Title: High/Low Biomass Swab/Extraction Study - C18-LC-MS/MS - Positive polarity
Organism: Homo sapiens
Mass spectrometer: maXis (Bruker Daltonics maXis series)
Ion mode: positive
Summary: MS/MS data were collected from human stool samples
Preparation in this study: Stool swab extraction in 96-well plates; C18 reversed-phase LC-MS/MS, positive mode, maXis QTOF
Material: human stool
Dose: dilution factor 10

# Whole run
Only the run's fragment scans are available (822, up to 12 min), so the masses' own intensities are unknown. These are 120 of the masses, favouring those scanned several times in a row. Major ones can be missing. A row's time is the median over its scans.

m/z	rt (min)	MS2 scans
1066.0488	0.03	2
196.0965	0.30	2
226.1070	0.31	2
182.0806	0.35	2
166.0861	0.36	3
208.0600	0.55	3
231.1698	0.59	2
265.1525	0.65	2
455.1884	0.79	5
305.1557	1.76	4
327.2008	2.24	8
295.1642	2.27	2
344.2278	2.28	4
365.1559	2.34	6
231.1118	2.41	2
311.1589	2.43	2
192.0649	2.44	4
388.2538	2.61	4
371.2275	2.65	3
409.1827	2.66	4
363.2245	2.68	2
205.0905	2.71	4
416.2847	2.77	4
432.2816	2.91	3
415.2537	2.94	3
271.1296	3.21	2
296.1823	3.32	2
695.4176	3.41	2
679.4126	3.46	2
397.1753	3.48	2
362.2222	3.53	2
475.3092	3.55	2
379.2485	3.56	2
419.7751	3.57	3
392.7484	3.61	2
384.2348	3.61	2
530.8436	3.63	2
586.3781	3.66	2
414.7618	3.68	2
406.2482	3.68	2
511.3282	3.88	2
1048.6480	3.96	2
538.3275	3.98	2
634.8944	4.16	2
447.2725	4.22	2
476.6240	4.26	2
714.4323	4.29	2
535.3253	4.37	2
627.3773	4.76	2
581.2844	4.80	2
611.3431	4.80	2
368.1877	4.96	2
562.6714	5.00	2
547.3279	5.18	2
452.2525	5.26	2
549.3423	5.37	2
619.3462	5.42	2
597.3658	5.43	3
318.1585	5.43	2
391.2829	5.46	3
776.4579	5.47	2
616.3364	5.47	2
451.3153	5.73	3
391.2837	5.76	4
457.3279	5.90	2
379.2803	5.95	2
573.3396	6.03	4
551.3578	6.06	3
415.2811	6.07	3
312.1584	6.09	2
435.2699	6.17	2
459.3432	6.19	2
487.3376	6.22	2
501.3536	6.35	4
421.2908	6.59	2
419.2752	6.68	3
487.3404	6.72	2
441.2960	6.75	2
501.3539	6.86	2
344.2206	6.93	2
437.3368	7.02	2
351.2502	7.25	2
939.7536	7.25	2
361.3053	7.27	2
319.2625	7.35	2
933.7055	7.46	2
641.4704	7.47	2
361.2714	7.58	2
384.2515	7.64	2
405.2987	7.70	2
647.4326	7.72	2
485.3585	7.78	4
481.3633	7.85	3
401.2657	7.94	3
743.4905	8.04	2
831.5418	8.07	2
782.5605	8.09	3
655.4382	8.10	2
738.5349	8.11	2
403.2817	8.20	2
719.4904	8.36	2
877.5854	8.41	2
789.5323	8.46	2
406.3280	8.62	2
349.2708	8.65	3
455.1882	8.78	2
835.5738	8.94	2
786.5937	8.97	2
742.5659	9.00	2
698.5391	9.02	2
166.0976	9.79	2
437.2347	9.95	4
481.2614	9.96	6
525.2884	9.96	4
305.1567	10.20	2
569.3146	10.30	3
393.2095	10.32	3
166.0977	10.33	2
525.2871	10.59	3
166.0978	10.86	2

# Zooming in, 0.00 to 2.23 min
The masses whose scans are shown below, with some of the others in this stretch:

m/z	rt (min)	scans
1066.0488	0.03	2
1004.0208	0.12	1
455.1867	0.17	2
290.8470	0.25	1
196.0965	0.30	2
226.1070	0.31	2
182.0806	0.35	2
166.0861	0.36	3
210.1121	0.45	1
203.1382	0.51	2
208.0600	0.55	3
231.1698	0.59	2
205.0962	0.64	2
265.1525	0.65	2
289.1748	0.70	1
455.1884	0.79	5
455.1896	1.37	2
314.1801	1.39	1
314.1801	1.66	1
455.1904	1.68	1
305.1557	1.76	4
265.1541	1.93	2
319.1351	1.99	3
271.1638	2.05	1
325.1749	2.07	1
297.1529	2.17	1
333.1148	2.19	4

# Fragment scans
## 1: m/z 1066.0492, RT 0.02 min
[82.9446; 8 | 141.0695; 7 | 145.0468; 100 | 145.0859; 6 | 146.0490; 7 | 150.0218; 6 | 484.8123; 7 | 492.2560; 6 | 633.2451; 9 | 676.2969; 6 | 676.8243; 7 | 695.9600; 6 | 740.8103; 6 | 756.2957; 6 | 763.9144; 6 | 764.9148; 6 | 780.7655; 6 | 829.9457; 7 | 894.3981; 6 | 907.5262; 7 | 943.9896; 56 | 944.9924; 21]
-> Small ions: 145.0859 C7H13O3+, 141.0695 C11H9+.

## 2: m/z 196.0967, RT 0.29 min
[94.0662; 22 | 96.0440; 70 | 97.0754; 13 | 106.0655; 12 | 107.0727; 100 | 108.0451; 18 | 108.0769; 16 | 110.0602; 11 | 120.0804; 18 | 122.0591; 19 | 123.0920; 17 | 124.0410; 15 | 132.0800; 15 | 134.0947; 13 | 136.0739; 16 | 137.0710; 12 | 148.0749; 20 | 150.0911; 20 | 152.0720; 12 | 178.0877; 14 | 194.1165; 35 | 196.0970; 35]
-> Tentative composition C10H14NO3+. A better scan would help confirm this. (p = 0.78).
Annotated peaks: 96.0440: C5H6NO+; 106.0655: C7H8N+ loss of C3H6O3; 107.0727: C7H9N+•; 110.0602: C6H8NO+ loss of C4H6O2; 120.0804: C8H10N+ loss of C2H4O3; 122.0591: C7H8NO+ loss of C3H6O2; 132.0800: C9H10N+ loss of CH2O2 + H2O; 148.0749: C9H10NO+ loss of CH4O2; 150.0911: C9H12NO+ loss of CH2O2; 196.0970: precursor

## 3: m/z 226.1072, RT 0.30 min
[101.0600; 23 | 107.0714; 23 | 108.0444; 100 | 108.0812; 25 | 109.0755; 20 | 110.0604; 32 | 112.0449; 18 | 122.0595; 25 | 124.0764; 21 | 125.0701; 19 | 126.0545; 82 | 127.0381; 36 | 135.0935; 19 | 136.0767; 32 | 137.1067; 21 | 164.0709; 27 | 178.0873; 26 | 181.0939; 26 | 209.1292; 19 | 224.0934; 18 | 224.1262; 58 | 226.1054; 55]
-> C11H16NO4+; most likely C11H15NO4 as [M+H]+. No structure assigned.

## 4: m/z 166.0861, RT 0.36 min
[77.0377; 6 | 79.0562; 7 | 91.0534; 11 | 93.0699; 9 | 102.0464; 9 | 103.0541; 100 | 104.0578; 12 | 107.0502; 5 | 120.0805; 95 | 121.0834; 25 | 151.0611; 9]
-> [M+H]+ of C9H11NO2; best candidate, uncertain: Phenylalanine, NC(Cc1ccccc1)C(=O)O. (p = 0.65).
Annotated peaks: 77.0377: C6H5+ loss of C3H7NO2; 91.0534: C7H7+ loss of C2H5NO2; 93.0699: C7H9+ loss of C2H3NO2; 103.0541: C8H7+ loss of CH5NO2; 120.0805: C8H10N+ loss of CH2O2
Structure candidates for C9H11NO2 [M+H]+, most likely first: Phenylalanine, NC(Cc1ccccc1)C(=O)O, p=0.65; not listed, p=0.35

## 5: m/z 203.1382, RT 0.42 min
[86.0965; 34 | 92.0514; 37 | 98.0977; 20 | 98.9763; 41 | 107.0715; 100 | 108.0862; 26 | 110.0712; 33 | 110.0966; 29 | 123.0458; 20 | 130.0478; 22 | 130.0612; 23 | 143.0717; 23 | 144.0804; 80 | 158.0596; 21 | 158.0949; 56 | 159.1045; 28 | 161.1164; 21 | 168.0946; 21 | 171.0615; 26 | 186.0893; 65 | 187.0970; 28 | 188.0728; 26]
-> Tentative composition C9H19N2O3+. A better scan would help confirm this. Much of the strong signal is not assigned to this ion.

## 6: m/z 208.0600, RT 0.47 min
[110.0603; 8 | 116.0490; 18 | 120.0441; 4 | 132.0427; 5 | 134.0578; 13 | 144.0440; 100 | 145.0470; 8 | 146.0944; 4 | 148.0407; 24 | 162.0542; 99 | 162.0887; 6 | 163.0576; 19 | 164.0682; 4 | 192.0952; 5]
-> Tentative composition C10H10NO4+. This spectrum alone may not be enough to confirm it. (p = 0.81).
Annotated peaks: 110.0603: C6H8NO+ loss of C4H2O3; 116.0490: C8H6N+ loss of C2H4O4; 120.0441: C7H6NO+ loss of C3H4O3; 144.0440: C9H6NO+ loss of CH2O2 + H2O; 162.0542: C9H8NO2+ loss of CH2O2
Structure candidates for C10H9NO4 [M+H]+, most likely first: 2-(6-hydroxy-2-oxo-1,3-dihydroindol-3-yl)acetic acid, O=C(O)CC1C(=O)Nc2cc(O)ccc21, p=0.16; 2-(5-hydroxy-2-oxo-1,3-dihydroindol-3-yl)acetic acid, O=C(O)CC1C(=O)Nc2ccc(O)cc21 (in silico), p=0.07; 2-(7-hydroxy-2-oxo-1,3-dihydroindol-3-yl)acetic acid, O=C(O)CC1C(=O)Nc2c(O)cccc21, p=0.04; not listed, p=0.73

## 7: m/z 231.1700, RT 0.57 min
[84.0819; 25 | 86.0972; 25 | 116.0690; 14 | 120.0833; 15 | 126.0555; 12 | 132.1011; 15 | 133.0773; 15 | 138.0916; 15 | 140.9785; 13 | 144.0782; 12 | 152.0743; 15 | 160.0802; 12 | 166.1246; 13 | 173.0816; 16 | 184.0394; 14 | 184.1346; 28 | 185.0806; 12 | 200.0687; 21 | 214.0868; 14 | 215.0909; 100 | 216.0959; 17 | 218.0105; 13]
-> Not annotated.

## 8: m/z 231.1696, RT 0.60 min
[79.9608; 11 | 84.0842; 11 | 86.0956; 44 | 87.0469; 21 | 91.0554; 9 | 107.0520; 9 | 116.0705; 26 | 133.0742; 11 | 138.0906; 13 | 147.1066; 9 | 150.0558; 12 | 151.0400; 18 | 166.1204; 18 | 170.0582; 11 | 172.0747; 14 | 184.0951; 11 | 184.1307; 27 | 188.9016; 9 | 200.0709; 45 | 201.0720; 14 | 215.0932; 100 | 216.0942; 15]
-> Small ions: 116.0705 C5H10NO2+, 86.0956 C5H12N+. Often a marker: 86.0956 (leucine or isoleucine immonium); isomers are possible.

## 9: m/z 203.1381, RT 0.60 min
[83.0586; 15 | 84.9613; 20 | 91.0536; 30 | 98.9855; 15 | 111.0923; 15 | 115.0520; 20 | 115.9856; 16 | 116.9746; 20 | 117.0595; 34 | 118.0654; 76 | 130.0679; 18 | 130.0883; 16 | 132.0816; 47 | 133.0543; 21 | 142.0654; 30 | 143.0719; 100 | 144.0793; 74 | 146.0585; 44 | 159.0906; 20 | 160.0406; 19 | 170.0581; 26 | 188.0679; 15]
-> Ion formula C9H19N2O3+; adduct and structure open. Much of the strong signal is not assigned to this ion.

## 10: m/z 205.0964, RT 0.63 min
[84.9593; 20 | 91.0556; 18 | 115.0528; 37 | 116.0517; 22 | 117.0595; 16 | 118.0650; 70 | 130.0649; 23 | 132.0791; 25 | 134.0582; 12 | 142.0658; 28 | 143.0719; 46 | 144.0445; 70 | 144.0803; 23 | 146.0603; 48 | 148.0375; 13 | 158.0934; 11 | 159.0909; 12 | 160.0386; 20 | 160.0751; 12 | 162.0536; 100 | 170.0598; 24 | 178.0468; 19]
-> [M+H]+ of C11H12N2O2; best candidate, uncertain: Tryptophan, NC(Cc1c[nH]c2ccccc12)C(=O)O. (p = 0.64).
Annotated peaks: 115.0528: C9H7+ loss of C2H6N2O2; 118.0650: C8H8N+ loss of C3H5NO2; 130.0649: C9H8N+ loss of C2H5NO2; 143.0719: C10H9N+•; 144.0445: C9H6NO+ loss of C2H7NO; 144.0803: C10H10N+ loss of CH3NO2; 146.0603: C9H8NO+ loss of C2H5NO; 159.0909: C10H11N2+ loss of CH2O2; 160.0386: C9H6NO2+ loss of C2H7N; 160.0751: C10H10NO+ loss of CH3NO; 162.0536: C9H8NO2+ loss of C2H5N; 170.0598: C11H8NO+ loss of H2O + NH3
Structure candidates for C11H12N2O2 [M+H]+, most likely first: Tryptophan, NC(Cc1c[nH]c2ccccc12)C(=O)O, p=0.64; not listed, p=0.36

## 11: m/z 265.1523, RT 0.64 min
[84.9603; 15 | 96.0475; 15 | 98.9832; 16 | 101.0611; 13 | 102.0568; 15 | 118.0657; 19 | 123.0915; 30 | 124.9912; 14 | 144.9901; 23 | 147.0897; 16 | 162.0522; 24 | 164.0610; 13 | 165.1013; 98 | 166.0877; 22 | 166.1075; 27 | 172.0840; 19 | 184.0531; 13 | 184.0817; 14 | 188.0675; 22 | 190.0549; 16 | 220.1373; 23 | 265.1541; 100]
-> Tentative composition C14H21N2O3+. A better scan would help confirm this.

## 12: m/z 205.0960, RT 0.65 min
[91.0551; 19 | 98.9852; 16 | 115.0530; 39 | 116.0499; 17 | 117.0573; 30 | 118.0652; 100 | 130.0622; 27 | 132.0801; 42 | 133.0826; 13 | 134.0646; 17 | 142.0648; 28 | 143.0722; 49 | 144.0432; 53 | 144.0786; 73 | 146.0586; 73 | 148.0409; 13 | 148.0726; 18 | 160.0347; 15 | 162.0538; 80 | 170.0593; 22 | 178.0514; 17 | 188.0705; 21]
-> [M+H]+ of C11H12N2O2; best candidate, uncertain: Tryptophan, NC(Cc1c[nH]c2ccccc12)C(=O)O. (p = 0.64).
Annotated peaks: 115.0530: C9H7+ loss of C2H6N2O2; 116.0499: C8H6N+ loss of C3H7NO2; 117.0573: C8H7N+•; 118.0652: C8H8N+ loss of C3H5NO2; 132.0801: C9H10N+ loss of C2H3NO2; 142.0648: C10H8N+ loss of CH5NO2; 143.0722: C10H9N+•; 144.0432: C9H6NO+ loss of C2H7NO; 146.0586: C9H8NO+ loss of C2H5NO; 162.0538: C9H8NO2+ loss of C2H5N; 170.0593: C11H8NO+ loss of H2O + NH3; 188.0705: C11H10NO2+ loss of NH3
Structure candidates for C11H12N2O2 [M+H]+, most likely first: Tryptophan, NC(Cc1c[nH]c2ccccc12)C(=O)O, p=0.64; not listed, p=0.36

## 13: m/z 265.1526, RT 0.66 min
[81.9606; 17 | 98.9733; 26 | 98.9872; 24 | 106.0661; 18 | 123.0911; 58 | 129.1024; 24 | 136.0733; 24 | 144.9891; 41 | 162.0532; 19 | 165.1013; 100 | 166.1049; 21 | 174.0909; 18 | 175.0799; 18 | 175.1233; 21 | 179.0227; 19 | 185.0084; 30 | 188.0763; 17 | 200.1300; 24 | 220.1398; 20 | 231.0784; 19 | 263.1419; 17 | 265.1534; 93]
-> Tentative composition C14H21N2O3+. A better scan would help confirm this. Much of the strong signal is not assigned to this ion.

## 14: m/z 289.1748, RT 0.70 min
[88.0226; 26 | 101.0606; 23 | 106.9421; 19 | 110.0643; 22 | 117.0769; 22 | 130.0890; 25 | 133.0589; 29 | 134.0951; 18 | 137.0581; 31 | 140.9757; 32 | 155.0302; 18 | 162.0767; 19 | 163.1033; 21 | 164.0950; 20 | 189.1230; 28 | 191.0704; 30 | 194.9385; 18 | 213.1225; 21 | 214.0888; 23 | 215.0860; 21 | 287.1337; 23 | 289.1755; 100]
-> Tentative composition C13H25N2O5+. This spectrum alone may not be enough to confirm it. Much of the strong signal is not assigned to this ion.

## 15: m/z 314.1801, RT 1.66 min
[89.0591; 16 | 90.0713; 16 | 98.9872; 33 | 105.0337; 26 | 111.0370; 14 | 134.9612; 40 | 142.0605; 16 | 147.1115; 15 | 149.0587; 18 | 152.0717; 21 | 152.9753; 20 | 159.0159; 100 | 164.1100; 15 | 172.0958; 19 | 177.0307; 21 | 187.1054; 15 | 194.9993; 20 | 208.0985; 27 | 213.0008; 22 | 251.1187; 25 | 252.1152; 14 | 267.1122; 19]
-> Small ions: 147.1115 C6H15N2O2+, 89.0591 C4H9O2+. Often a marker: 89.0591 (polyethylene glycol unit); isomers are possible.

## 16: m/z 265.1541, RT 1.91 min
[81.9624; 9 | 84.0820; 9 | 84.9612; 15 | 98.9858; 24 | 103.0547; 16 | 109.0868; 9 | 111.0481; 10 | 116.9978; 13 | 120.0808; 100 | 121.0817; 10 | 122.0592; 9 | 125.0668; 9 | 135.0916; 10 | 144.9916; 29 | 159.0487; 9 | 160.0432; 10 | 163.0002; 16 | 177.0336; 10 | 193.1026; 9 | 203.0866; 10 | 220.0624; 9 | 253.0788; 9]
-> Tentative composition C14H21N2O3+. (p = 0.76).
Annotated peaks: 103.0547: C8H7+; 120.0808: C8H10N+; 122.0592: C7H8NO+; 135.0916: C8H11N2+
Structure candidates for C14H20N2O3 [M+H]+, most likely first: Phenylalanylvaline, CC(C)C(NC(=O)C(N)Cc1ccccc1)C(=O)O, p=0.12; CC(C)(C)OC(=O)NC(Cc1ccccc1)C(N)=O, p=0.03; not listed, p=0.85

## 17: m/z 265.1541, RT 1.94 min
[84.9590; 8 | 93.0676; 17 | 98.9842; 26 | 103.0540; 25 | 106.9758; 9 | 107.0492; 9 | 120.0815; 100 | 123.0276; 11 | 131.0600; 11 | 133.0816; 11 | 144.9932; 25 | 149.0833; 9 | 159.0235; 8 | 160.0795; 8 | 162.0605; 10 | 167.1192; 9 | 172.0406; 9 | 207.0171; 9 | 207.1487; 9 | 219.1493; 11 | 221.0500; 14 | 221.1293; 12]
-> C14H21N2O3+; most likely C14H20N2O3 as [M+H]+. No structure assigned.

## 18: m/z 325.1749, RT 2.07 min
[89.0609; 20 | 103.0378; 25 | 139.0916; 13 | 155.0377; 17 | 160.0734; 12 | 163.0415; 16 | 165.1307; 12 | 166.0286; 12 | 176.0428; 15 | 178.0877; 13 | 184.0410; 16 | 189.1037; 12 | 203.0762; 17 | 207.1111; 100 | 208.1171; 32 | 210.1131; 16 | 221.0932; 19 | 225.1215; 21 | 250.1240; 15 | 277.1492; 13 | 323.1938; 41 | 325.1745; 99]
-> Small ions: 103.0378 C4H7O3+.

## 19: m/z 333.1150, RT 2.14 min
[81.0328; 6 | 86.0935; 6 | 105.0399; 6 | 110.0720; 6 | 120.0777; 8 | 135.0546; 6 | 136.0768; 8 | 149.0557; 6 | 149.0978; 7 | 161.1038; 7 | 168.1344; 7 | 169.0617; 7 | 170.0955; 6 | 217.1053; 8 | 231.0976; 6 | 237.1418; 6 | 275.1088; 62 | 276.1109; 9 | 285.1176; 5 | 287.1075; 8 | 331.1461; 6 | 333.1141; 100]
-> Unknown.

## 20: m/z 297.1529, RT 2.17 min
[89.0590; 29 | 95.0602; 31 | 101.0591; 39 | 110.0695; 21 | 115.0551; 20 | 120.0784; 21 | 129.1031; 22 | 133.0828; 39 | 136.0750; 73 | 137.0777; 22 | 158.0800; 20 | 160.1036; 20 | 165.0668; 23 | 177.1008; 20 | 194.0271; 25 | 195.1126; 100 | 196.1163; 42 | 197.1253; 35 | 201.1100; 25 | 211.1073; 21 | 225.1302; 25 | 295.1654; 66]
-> Small ions: 95.0602 C5H7N2+, 89.0590 C4H9O2+. Often a marker: 89.0590 (polyethylene glycol unit); isomers are possible.

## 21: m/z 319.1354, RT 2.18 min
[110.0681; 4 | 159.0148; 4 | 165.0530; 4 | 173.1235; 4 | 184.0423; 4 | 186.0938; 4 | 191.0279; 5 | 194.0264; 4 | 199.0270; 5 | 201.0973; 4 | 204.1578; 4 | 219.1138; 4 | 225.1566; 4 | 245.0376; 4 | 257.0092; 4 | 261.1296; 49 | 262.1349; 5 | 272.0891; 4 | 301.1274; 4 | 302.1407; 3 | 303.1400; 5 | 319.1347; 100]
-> Tentative composition C12H24NaO8+. (p = 0.52).
Annotated peaks: 165.0530: C9H9O3+; 261.1296: C10H22NaO6+ loss of C2H2O2; 319.1347: precursor

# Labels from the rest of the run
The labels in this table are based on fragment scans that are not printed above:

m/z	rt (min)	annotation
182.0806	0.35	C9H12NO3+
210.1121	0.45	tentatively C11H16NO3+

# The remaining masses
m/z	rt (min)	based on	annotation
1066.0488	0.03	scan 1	not assigned
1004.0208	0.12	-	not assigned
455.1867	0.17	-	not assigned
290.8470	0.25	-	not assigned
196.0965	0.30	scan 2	tentatively C10H14NO3+
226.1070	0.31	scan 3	probably C11H15NO4 [M+H]+
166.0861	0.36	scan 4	tentatively Phenylalanine, C9H11NO2 [M+H]+
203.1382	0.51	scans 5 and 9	tentatively C9H19N2O3+ (the spectrum may be mixed)
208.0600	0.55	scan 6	tentatively C10H10NO4+
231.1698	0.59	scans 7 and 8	not assigned
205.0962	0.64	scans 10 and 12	tentatively Tryptophan, C11H12N2O2 [M+H]+
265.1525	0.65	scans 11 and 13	tentatively C14H21N2O3+
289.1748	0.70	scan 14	tentatively C13H25N2O5+ (the spectrum may be mixed)
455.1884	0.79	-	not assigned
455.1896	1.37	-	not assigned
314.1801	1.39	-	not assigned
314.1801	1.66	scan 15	not assigned
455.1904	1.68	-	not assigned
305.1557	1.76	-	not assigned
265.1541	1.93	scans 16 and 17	probably C14H20N2O3 [M+H]+
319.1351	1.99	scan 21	tentatively C12H24NaO8+
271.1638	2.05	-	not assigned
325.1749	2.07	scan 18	not assigned
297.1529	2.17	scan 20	not assigned
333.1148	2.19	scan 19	not assigned